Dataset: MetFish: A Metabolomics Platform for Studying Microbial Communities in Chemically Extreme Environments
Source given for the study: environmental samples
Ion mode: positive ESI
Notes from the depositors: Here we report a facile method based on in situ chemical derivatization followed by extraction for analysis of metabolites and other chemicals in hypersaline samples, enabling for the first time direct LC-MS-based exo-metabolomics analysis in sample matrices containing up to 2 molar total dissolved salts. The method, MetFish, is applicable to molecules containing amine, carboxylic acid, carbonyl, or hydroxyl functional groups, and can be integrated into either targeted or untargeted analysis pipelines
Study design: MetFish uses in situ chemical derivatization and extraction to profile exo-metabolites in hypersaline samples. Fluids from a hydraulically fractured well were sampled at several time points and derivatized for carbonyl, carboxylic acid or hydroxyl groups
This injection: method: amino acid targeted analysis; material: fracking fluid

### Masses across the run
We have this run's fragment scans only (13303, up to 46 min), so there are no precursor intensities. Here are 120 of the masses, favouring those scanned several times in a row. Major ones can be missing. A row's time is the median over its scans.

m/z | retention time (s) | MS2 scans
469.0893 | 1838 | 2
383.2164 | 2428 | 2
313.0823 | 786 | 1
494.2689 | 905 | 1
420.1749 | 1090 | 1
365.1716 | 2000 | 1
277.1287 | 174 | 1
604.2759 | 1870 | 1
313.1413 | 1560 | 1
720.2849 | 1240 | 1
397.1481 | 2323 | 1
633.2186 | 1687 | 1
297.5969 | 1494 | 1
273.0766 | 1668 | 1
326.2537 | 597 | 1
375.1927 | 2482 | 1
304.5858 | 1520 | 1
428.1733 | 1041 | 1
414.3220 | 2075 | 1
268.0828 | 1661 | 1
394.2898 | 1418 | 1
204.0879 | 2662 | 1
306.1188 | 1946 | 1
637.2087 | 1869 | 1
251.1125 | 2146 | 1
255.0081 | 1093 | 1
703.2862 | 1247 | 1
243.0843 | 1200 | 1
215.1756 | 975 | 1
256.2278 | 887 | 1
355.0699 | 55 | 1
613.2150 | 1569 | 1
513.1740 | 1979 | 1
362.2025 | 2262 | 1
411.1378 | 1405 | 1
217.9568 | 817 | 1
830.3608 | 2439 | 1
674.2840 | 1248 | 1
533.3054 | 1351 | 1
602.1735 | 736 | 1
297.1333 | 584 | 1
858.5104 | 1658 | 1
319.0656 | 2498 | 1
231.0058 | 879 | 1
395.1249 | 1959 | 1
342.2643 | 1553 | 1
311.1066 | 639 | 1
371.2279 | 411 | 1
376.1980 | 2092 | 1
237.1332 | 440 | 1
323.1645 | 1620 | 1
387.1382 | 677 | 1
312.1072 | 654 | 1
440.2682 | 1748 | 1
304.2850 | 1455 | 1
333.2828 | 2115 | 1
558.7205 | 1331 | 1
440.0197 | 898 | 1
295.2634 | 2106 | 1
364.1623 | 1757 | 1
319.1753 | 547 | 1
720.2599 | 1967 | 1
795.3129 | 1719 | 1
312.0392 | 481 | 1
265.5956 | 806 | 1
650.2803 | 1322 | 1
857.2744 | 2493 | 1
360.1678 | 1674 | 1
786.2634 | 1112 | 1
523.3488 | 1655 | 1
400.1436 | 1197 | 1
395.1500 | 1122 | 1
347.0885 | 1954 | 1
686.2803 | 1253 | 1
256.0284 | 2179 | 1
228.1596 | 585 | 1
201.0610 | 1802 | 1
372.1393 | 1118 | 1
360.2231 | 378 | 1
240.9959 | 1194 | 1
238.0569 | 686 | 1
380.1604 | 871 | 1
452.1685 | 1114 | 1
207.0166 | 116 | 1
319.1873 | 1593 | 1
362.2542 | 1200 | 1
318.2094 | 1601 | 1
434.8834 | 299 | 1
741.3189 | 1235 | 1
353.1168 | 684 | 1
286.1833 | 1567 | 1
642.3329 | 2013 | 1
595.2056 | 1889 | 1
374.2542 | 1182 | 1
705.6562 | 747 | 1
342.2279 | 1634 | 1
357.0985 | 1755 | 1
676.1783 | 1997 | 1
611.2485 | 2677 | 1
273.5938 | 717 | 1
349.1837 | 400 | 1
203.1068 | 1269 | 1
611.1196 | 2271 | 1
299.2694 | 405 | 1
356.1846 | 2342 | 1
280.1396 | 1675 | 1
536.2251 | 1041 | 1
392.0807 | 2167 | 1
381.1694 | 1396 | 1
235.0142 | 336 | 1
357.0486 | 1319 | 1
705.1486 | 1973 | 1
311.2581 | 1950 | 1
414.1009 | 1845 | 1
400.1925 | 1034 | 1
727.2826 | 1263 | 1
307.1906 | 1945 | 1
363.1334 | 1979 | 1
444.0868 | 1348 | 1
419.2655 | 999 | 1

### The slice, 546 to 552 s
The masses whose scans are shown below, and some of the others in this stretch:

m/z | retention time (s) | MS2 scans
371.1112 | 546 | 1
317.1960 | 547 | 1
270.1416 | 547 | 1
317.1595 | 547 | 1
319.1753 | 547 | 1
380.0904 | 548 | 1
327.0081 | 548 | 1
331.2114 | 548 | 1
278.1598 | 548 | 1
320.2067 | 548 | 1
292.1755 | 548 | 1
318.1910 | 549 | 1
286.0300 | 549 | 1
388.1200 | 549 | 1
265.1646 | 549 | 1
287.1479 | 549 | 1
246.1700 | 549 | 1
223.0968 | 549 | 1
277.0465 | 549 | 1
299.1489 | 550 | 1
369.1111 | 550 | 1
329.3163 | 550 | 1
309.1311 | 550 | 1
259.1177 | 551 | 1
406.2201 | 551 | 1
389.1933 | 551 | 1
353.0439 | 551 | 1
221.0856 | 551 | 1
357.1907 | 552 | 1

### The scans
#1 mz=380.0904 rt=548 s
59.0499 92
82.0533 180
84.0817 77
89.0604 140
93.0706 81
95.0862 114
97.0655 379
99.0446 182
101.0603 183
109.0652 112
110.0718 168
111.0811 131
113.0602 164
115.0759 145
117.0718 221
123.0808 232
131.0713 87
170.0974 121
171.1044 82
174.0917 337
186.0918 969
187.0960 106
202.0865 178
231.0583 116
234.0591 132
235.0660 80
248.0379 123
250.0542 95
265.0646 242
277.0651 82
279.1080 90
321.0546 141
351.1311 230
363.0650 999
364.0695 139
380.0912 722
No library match. Formula candidates: C16H18N3O6S+, score 0.43. Losses from the precursor: NH3 to 363.0650. By mass alone: 131.0713 C6H11O3+, 123.0808 C8H11O+, 115.0759 C6H11O2+, 113.0602 C6H9O2+, 111.0811 C7H11O+, 110.0718 C5H8N3+, 109.0652 C7H9O+, 101.0603 C5H9O2+, 99.0446 C5H7O2+, 97.0655 C6H9O+, 95.0862 C7H11+, 93.0706 C7H9+, 89.0604 C4H9O2+, 84.0817 C5H10N+, 59.0499 C3H7O+. Possible markers: 110.0718 (histidine immonium).

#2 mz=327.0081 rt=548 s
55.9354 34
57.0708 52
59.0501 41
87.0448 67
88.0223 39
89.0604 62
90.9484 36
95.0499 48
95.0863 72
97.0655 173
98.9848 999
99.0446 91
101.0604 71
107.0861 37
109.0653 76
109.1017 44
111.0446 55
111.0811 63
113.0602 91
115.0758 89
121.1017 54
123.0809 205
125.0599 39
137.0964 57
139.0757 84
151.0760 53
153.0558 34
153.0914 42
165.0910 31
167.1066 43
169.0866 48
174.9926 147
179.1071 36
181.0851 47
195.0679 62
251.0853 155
C9H19Cl3O4P+; most likely C9H18Cl3O4P as [M+H]+. No structure assigned.

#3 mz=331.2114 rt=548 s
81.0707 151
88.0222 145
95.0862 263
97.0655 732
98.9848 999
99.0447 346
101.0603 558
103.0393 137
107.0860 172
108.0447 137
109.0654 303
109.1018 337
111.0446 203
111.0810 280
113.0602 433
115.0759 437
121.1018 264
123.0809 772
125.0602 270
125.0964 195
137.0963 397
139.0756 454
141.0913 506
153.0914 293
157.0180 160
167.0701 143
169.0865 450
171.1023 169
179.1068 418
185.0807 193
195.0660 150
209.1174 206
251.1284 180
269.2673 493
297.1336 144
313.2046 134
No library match. Formula: undetermined. By mass alone: 125.0602 C7H9O2+, 123.0809 C8H11O+, 121.1018 C9H13+, 115.0759 C6H11O2+, 113.0602 C6H9O2+, 111.0810 C7H11O+, 111.0446 C6H7O2+, 109.1018 C8H13+, 109.0654 C7H9O+, 108.0447 C6H6NO+, 107.0860 C8H11+, 103.0393 C4H7O3+, 101.0603 C5H9O2+, 99.0447 C5H7O2+, 97.0655 C6H9O+, 95.0862 C7H11+, 81.0707 C6H9+.

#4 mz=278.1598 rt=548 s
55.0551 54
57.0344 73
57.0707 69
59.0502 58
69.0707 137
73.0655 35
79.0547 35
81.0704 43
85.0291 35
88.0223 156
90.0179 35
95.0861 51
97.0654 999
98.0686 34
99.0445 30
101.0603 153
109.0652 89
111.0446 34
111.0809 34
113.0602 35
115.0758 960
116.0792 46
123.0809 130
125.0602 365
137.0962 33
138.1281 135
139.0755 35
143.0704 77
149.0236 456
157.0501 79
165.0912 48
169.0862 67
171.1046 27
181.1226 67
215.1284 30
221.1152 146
C12H24NO6+; most likely C12H20O6 as [M+NH4]+. No structure assigned.
Peak assignments: 55.0551 = C4H7+; 57.0344 = C3H5O+; 57.0707 = C4H9+; 59.0502 = C3H7O+; 69.0707 = C5H9+; 81.0704 = C6H9+; 95.0861 = C7H11+; 97.0654 = C6H9O+; 101.0603 = C5H9O2+; 109.0652 = C7H9O+; 115.0758 = C6H11O2+; 123.0809 = C8H11O+; 125.0602 = C7H9O2+; 143.0704 = C7H11O3+; 149.0236 = C8H5O3+; 165.0912 = C10H13O2+; 169.0862 = C9H13O3+; 181.1226 = C11H17O2+

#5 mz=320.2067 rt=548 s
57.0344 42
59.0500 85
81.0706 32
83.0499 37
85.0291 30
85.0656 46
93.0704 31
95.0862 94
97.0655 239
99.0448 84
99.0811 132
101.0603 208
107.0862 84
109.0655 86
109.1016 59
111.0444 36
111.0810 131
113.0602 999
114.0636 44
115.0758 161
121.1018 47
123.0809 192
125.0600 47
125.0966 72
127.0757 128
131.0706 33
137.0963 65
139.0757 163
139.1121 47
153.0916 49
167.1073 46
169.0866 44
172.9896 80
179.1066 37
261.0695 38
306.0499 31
C15H30NO6+; most likely C15H26O6 as [M+NH4]+. No structure assigned.
Peak assignments: 57.0344 = C3H5O+; 59.0500 = C3H7O+; 85.0656 = C5H9O+; 95.0862 = C7H11+; 97.0655 = C6H9O+; 99.0448 = C5H7O2+; 99.0811 = C6H11O+; 101.0603 = C5H9O2+; 107.0862 = C8H11+; 109.0655 = C7H9O+; 109.1016 = C8H13+; 111.0810 = C7H11O+; 113.0602 = C6H9O2+; 115.0758 = C6H11O2+; 121.1018 = C9H13+; 123.0809 = C8H11O+; 125.0600 = C7H9O2+; 125.0966 = C8H13O+; 127.0757 = C7H11O2+; 137.0963 = C9H13O+; 139.0757 = C8H11O2+; 139.1121 = C9H15O+; 153.0916 = C9H13O2+; 167.1073 = C10H15O2+; 169.0866 = C9H13O3+
Candidates for C15H26O6 [M+NH4]+, with the chance of each: CC1(C)OCC(C2OC(C)(C)OC2C2COC(C)(C)O2)O1 0.21; none of these 0.79

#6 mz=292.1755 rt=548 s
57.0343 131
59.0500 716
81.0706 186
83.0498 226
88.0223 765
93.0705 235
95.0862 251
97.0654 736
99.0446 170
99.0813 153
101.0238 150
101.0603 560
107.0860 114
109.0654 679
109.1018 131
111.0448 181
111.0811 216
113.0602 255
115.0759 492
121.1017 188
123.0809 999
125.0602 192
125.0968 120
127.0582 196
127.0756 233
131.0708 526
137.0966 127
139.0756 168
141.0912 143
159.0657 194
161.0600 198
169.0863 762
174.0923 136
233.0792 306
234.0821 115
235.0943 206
C13H26NO6+; most likely C13H22O6 as [M+NH4]+. No structure assigned.
Peak assignments: 57.0343 = C3H5O+; 59.0500 = C3H7O+; 81.0706 = C6H9+; 83.0498 = C5H7O+; 93.0705 = C7H9+; 95.0862 = C7H11+; 97.0654 = C6H9O+; 99.0446 = C5H7O2+; 99.0813 = C6H11O+; 101.0238 = C4H5O3+; 101.0603 = C5H9O2+; 107.0860 = C8H11+; 109.0654 = C7H9O+; 109.1018 = C8H13+; 111.0448 = C6H7O2+; 111.0811 = C7H11O+; 113.0602 = C6H9O2+; 115.0759 = C6H11O2+; 121.1017 = C9H13+; 123.0809 = C8H11O+; 125.0602 = C7H9O2+; 125.0968 = C8H13O+; 127.0756 = C7H11O2+; 131.0708 = C6H11O3+; 137.0966 = C9H13O+; 139.0756 = C8H11O2+; 141.0912 = C8H13O2+; 159.0657 = C7H11O4+; 161.0600 = C10H9O2+

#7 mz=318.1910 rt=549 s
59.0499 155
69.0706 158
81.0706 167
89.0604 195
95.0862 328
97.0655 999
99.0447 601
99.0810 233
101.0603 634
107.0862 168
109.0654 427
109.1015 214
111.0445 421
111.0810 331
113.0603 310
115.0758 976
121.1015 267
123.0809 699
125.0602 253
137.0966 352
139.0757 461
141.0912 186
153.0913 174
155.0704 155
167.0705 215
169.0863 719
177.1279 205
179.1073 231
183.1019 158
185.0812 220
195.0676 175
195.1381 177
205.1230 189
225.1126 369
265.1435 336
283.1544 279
C15H28NO6+; most likely C15H24O6 as [M+NH4]+. No structure assigned.
Peak assignments: 59.0499 = C3H7O+; 69.0706 = C5H9+; 81.0706 = C6H9+; 89.0604 = C4H9O2+; 95.0862 = C7H11+; 97.0655 = C6H9O+; 99.0447 = C5H7O2+; 99.0810 = C6H11O+; 101.0603 = C5H9O2+; 107.0862 = C8H11+; 109.0654 = C7H9O+; 109.1015 = C8H13+; 111.0445 = C6H7O2+; 111.0810 = C7H11O+; 113.0603 = C6H9O2+; 115.0758 = C6H11O2+; 121.1015 = C9H13+; 123.0809 = C8H11O+; 125.0602 = C7H9O2+; 137.0966 = C9H13O+; 139.0757 = C8H11O2+; 141.0912 = C8H13O2+; 153.0913 = C9H13O2+; 155.0704 = C8H11O3+; 167.0705 = C9H11O3+; 169.0863 = C9H13O3+; 177.1279 = C12H17O+; 183.1019 = C10H15O3+; 185.0812 = C9H13O4+; 195.1381 = C12H19O2+; 205.1230 = C13H17O2+; 225.1126 = C12H17O4+; 283.1544 = C15H23O5+ loss of H2O + NH3

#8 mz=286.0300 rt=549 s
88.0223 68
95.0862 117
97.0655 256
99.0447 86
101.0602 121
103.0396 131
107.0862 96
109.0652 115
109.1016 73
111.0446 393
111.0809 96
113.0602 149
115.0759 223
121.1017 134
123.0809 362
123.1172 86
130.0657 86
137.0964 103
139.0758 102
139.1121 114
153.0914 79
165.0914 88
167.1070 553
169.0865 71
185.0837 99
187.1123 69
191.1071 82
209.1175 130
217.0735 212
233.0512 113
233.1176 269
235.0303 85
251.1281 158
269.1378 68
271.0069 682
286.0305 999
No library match. Formula: undetermined.

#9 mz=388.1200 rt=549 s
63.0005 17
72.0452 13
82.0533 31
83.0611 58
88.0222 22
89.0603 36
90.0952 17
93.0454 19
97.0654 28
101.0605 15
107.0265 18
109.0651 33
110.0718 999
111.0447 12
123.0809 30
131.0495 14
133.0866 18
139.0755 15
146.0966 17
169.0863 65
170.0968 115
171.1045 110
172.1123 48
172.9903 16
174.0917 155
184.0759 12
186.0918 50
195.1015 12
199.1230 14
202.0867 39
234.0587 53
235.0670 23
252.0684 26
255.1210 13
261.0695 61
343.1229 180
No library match. Formula: undetermined. By mass alone: 110.0718 C5H8N3+, 83.0611 C4H7N2+. Possible markers: 110.0718 (histidine immonium).

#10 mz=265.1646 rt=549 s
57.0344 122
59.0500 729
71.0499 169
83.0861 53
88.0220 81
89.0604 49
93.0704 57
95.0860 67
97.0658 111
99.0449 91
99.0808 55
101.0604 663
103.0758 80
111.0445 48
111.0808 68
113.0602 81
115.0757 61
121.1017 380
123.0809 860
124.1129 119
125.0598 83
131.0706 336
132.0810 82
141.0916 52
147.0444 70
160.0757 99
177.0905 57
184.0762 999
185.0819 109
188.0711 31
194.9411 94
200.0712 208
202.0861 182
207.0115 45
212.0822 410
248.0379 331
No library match. Formula: undetermined. By mass alone: 132.0810 C9H10N+, 124.1129 C8H14N+, 121.1017 C9H13+, 115.0757 C6H11O2+, 103.0758 C5H11O2+, 101.0604 C5H9O2+, 99.0808 C6H11O+, 97.0658 C6H9O+, 83.0861 C6H11+, 71.0499 C4H7O+, 59.0500 C3H7O+, 57.0344 C3H5O+.

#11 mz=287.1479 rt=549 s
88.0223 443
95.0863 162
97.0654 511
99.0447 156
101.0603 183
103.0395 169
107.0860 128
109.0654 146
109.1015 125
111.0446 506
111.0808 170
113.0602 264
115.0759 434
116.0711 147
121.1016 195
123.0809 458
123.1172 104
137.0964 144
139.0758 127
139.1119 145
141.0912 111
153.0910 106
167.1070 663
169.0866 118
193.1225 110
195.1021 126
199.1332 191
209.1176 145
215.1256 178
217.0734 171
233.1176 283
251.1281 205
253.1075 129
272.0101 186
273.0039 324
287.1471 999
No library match. Formula: undetermined. Losses from the precursor: 2 H2O to 251.1281, 3 H2O to 233.1176, C6H10O4 to 141.0912. By mass alone: 123.1172 C9H15+, 123.0809 C8H11O+, 121.1016 C9H13+, 116.0711 C5H10NO2+, 115.0759 C6H11O2+, 113.0602 C6H9O2+, 111.0808 C7H11O+, 111.0446 C6H7O2+, 109.1015 C8H13+, 109.0654 C7H9O+, 107.0860 C8H11+, 103.0395 C4H7O3+, 101.0603 C5H9O2+, 99.0447 C5H7O2+, 97.0654 C6H9O+, 95.0863 C7H11+.

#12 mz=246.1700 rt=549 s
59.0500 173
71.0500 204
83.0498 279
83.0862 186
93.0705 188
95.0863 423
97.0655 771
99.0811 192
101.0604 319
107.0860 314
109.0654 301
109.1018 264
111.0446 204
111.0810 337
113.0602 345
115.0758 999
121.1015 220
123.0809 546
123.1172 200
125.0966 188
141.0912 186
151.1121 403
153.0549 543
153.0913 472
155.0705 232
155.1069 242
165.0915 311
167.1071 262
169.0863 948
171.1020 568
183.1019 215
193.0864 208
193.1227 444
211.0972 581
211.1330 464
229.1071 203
Ion formula probably C12H24NO4+.
Peak assignments: 59.0500 = C3H7O+; 71.0500 = C4H7O+; 83.0498 = C5H7O+; 83.0862 = C6H11+; 93.0705 = C7H9+; 95.0863 = C7H11+; 97.0655 = C6H9O+; 99.0811 = C6H11O+; 101.0604 = C5H9O2+; 107.0860 = C8H11+; 109.0654 = C7H9O+; 109.1018 = C8H13+; 111.0446 = C6H7O2+; 111.0810 = C7H11O+; 113.0602 = C6H9O2+; 115.0758 = C6H11O2+; 121.1015 = C9H13+; 123.0809 = C8H11O+; 123.1172 = C9H15+; 125.0966 = C8H13O+; 141.0912 = C8H13O2+; 151.1121 = C10H15O+; 153.0913 = C9H13O2+; 155.1069 = C9H15O2+ loss of C3H9NO2; 165.0915 = C10H13O2+; 167.1071 = C10H15O2+; 169.0863 = C9H13O3+; 183.1019 = C10H15O3+; 193.1227 = C12H17O2+ loss of 2 H2O + NH3; 211.1330 = C12H19O3+ loss of H2O + NH3

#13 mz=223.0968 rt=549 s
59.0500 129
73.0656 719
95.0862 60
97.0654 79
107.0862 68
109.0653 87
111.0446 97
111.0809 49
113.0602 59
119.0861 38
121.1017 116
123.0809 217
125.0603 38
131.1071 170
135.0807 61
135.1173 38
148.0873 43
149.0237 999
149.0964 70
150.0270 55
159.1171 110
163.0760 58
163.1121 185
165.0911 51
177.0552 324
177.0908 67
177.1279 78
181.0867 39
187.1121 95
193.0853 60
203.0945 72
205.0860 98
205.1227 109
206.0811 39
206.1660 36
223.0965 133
Likely Diethyl phthalate, CCOC(=O)c1ccccc1C(=O)OCC (C12H14O4, [M+H]+).
Peak assignments: 59.0500 = C3H7O+; 73.0656 = C4H9O+; 95.0862 = C7H11+; 97.0654 = C6H9O+; 107.0862 = C8H11+; 109.0653 = C7H9O+; 111.0446 = C6H7O2+; 111.0809 = C7H11O+; 113.0602 = C6H9O2+; 121.1017 = C9H13+; 123.0809 = C8H11O+; 135.0807 = C9H11O+ loss of C3H4O3; 149.0237 = C8H5O3+ loss of C4H10O; 149.0964 = C10H13O+ loss of C2H2O3; 163.0760 = C10H11O2+ loss of C2H4O2; 165.0911 = C10H13O2+ loss of C2H2O2; 177.0552 = C10H9O3+ loss of C2H6O; 205.0860 = C12H13O3+ loss of H2O; 223.0965 = C12H15O4+ precursor
Candidates for C12H14O4 [M+H]+, with the chance of each: Diethyl phthalate, CCOC(=O)c1ccccc1C(=O)OCC 0.78; none of these 0.22

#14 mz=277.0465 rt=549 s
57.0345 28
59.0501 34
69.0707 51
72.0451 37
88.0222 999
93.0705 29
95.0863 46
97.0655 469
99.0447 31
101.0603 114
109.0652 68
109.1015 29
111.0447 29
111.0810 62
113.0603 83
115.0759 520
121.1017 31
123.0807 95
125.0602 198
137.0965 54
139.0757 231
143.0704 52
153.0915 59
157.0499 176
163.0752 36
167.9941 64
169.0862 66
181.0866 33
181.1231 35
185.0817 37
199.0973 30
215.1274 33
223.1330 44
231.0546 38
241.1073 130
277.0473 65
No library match. Formula candidates: C10H11F2N2O3S+, score 0.45. By mass alone: 125.0602 C7H9O2+, 115.0759 C6H11O2+, 113.0603 C6H9O2+, 111.0810 C7H11O+, 109.0652 C7H9O+, 101.0603 C5H9O2+, 97.0655 C6H9O+, 69.0707 C5H9+.

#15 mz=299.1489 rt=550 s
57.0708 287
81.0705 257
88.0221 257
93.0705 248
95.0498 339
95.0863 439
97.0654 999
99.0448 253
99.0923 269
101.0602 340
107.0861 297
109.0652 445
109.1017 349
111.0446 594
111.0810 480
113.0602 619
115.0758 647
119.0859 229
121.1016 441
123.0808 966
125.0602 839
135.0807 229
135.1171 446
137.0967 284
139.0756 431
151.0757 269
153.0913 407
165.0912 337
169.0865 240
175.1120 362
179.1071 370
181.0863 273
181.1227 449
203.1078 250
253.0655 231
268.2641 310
C15H23O6+; most likely C15H22O6 as [M+H]+. No structure assigned.
Peak assignments: 57.0708 = C4H9+; 81.0705 = C6H9+; 93.0705 = C7H9+; 95.0498 = C6H7O+; 95.0863 = C7H11+; 97.0654 = C6H9O+; 99.0448 = C5H7O2+; 101.0602 = C5H9O2+; 107.0861 = C8H11+; 109.0652 = C7H9O+; 109.1017 = C8H13+; 111.0446 = C6H7O2+; 111.0810 = C7H11O+; 113.0602 = C6H9O2+; 115.0758 = C6H11O2+; 119.0859 = C9H11+; 121.1016 = C9H13+; 123.0808 = C8H11O+; 125.0602 = C7H9O2+; 135.0807 = C9H11O+; 135.1171 = C10H15+; 137.0967 = C9H13O+; 139.0756 = C8H11O2+; 151.0757 = C9H11O2+; 153.0913 = C9H13O2+; 165.0912 = C10H13O2+; 169.0865 = C9H13O3+; 175.1120 = C12H15O+; 179.1071 = C11H15O2+; 181.0863 = C10H13O3+; 181.1227 = C11H17O2+; 203.1078 = C13H15O2+

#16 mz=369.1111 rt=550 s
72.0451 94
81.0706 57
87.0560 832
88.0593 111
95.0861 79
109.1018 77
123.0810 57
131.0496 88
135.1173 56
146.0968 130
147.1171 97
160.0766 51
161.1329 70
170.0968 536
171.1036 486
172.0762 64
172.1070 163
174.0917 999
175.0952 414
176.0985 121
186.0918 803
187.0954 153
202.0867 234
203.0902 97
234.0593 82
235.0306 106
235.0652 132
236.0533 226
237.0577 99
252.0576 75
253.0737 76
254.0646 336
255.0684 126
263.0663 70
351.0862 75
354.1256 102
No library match. Formula: undetermined. By mass alone: 161.1329 C12H17+, 147.1171 C11H15+, 146.0968 C10H12N+, 135.1173 C10H15+, 123.0810 C8H11O+, 109.1018 C8H13+, 95.0861 C7H11+, 87.0560 C3H7N2O+, 81.0706 C6H9+, 72.0451 C3H6NO+.

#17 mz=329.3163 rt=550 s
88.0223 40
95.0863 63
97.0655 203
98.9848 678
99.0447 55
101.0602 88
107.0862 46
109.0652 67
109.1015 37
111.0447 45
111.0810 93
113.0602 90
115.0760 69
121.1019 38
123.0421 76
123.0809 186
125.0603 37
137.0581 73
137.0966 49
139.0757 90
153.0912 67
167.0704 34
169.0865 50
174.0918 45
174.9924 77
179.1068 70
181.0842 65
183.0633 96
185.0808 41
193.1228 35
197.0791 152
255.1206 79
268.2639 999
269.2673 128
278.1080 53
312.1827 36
C19H41N2O2+; most likely C19H40N2O2 as [M+H]+. No structure assigned.
Peak assignments: 95.0863 = C7H11+; 97.0655 = C6H9O+; 99.0447 = C5H7O2+; 101.0602 = C5H9O2+; 107.0862 = C8H11+; 109.0652 = C7H9O+; 111.0447 = C6H7O2+; 111.0810 = C7H11O+; 113.0602 = C6H9O2+; 115.0760 = C6H11O2+; 123.0809 = C8H11O+; 137.0966 = C9H13O+; 139.0757 = C8H11O2+; 153.0912 = C9H13O2+; 268.2639 = C17H34NO+ loss of C2H7NO

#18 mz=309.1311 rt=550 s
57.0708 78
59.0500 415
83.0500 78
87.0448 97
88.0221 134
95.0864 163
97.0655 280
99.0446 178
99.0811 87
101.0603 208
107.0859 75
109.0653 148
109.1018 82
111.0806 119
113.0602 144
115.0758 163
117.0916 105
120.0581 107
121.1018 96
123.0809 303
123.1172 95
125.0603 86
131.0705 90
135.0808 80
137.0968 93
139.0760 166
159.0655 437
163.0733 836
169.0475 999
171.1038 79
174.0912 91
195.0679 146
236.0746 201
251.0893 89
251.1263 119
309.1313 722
Ion formula probably C14H22NaO6+.
Peak assignments: 57.0708 = C4H9+; 59.0500 = C3H7O+; 83.0500 = C5H7O+; 87.0448 = C4H7O2+; 95.0864 = C7H11+; 97.0655 = C6H9O+; 99.0446 = C5H7O2+; 99.0811 = C6H11O+; 101.0603 = C5H9O2+; 107.0859 = C8H11+; 109.0653 = C7H9O+; 109.1018 = C8H13+; 111.0806 = C7H11O+; 113.0602 = C6H9O2+; 115.0758 = C6H11O2+; 117.0916 = C6H13O2+; 120.0581 = C8H8O+•; 121.1018 = C9H13+; 123.0809 = C8H11O+; 123.1172 = C9H15+; 125.0603 = C7H9O2+; 131.0705 = C6H11O3+; 135.0808 = C9H11O+; 137.0968 = C9H13O+; 139.0760 = C8H11O2+; 159.0655 = C7H11O4+; 163.0733 = C8H12NaO2+; 169.0475 = C6H10NaO4+; 251.0893 = C11H16NaO5+ loss of C3H6O; 251.1263 = C12H20NaO4+ loss of C2H2O2; 309.1313 = C14H22NaO6+ precursor

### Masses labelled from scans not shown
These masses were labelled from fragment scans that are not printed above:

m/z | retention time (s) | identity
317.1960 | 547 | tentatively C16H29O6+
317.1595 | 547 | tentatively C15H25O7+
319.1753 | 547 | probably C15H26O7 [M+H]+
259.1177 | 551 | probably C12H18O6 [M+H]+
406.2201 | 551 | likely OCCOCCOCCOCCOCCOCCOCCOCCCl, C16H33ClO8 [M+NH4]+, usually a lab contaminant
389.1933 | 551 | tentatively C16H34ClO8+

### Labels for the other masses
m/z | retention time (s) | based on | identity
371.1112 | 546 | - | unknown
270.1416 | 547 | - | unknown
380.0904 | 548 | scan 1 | unknown
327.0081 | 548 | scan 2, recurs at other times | probably C9H18Cl3O4P [M+H]+ (perhaps background, or a peak's tail)
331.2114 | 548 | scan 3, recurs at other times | unknown (perhaps background, or a peak's tail)
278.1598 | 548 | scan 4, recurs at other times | probably C12H20O6 [M+NH4]+ (perhaps background, or a peak's tail)
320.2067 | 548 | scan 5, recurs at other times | probably C15H26O6 [M+NH4]+ (perhaps background, or a peak's tail)
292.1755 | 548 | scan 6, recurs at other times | probably C13H22O6 [M+NH4]+ (perhaps background, or a peak's tail)
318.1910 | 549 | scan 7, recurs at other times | probably C15H24O6 [M+NH4]+ (perhaps background, or a peak's tail)
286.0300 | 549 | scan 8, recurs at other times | unknown (perhaps background, or a peak's tail)
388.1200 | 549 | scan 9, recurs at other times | unknown (perhaps background, or a peak's tail)
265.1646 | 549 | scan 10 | unknown
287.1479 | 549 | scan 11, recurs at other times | unknown (perhaps background, or a peak's tail)
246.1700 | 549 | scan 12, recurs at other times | tentatively C12H24NO4+ (perhaps background, or a peak's tail)
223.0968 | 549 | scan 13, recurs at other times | likely Diethyl phthalate, C12H14O4 [M+H]+, usually a lab contaminant (perhaps background, or a peak's tail)
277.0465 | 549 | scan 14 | unknown
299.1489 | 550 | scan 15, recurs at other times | probably C15H22O6 [M+H]+ (perhaps background, or a peak's tail)
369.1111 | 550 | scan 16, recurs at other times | unknown (perhaps background, or a peak's tail)
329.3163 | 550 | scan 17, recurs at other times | probably C19H40N2O2 [M+H]+ (perhaps background, or a peak's tail)
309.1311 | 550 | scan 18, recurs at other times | tentatively C14H22NaO6+ (perhaps background, or a peak's tail)
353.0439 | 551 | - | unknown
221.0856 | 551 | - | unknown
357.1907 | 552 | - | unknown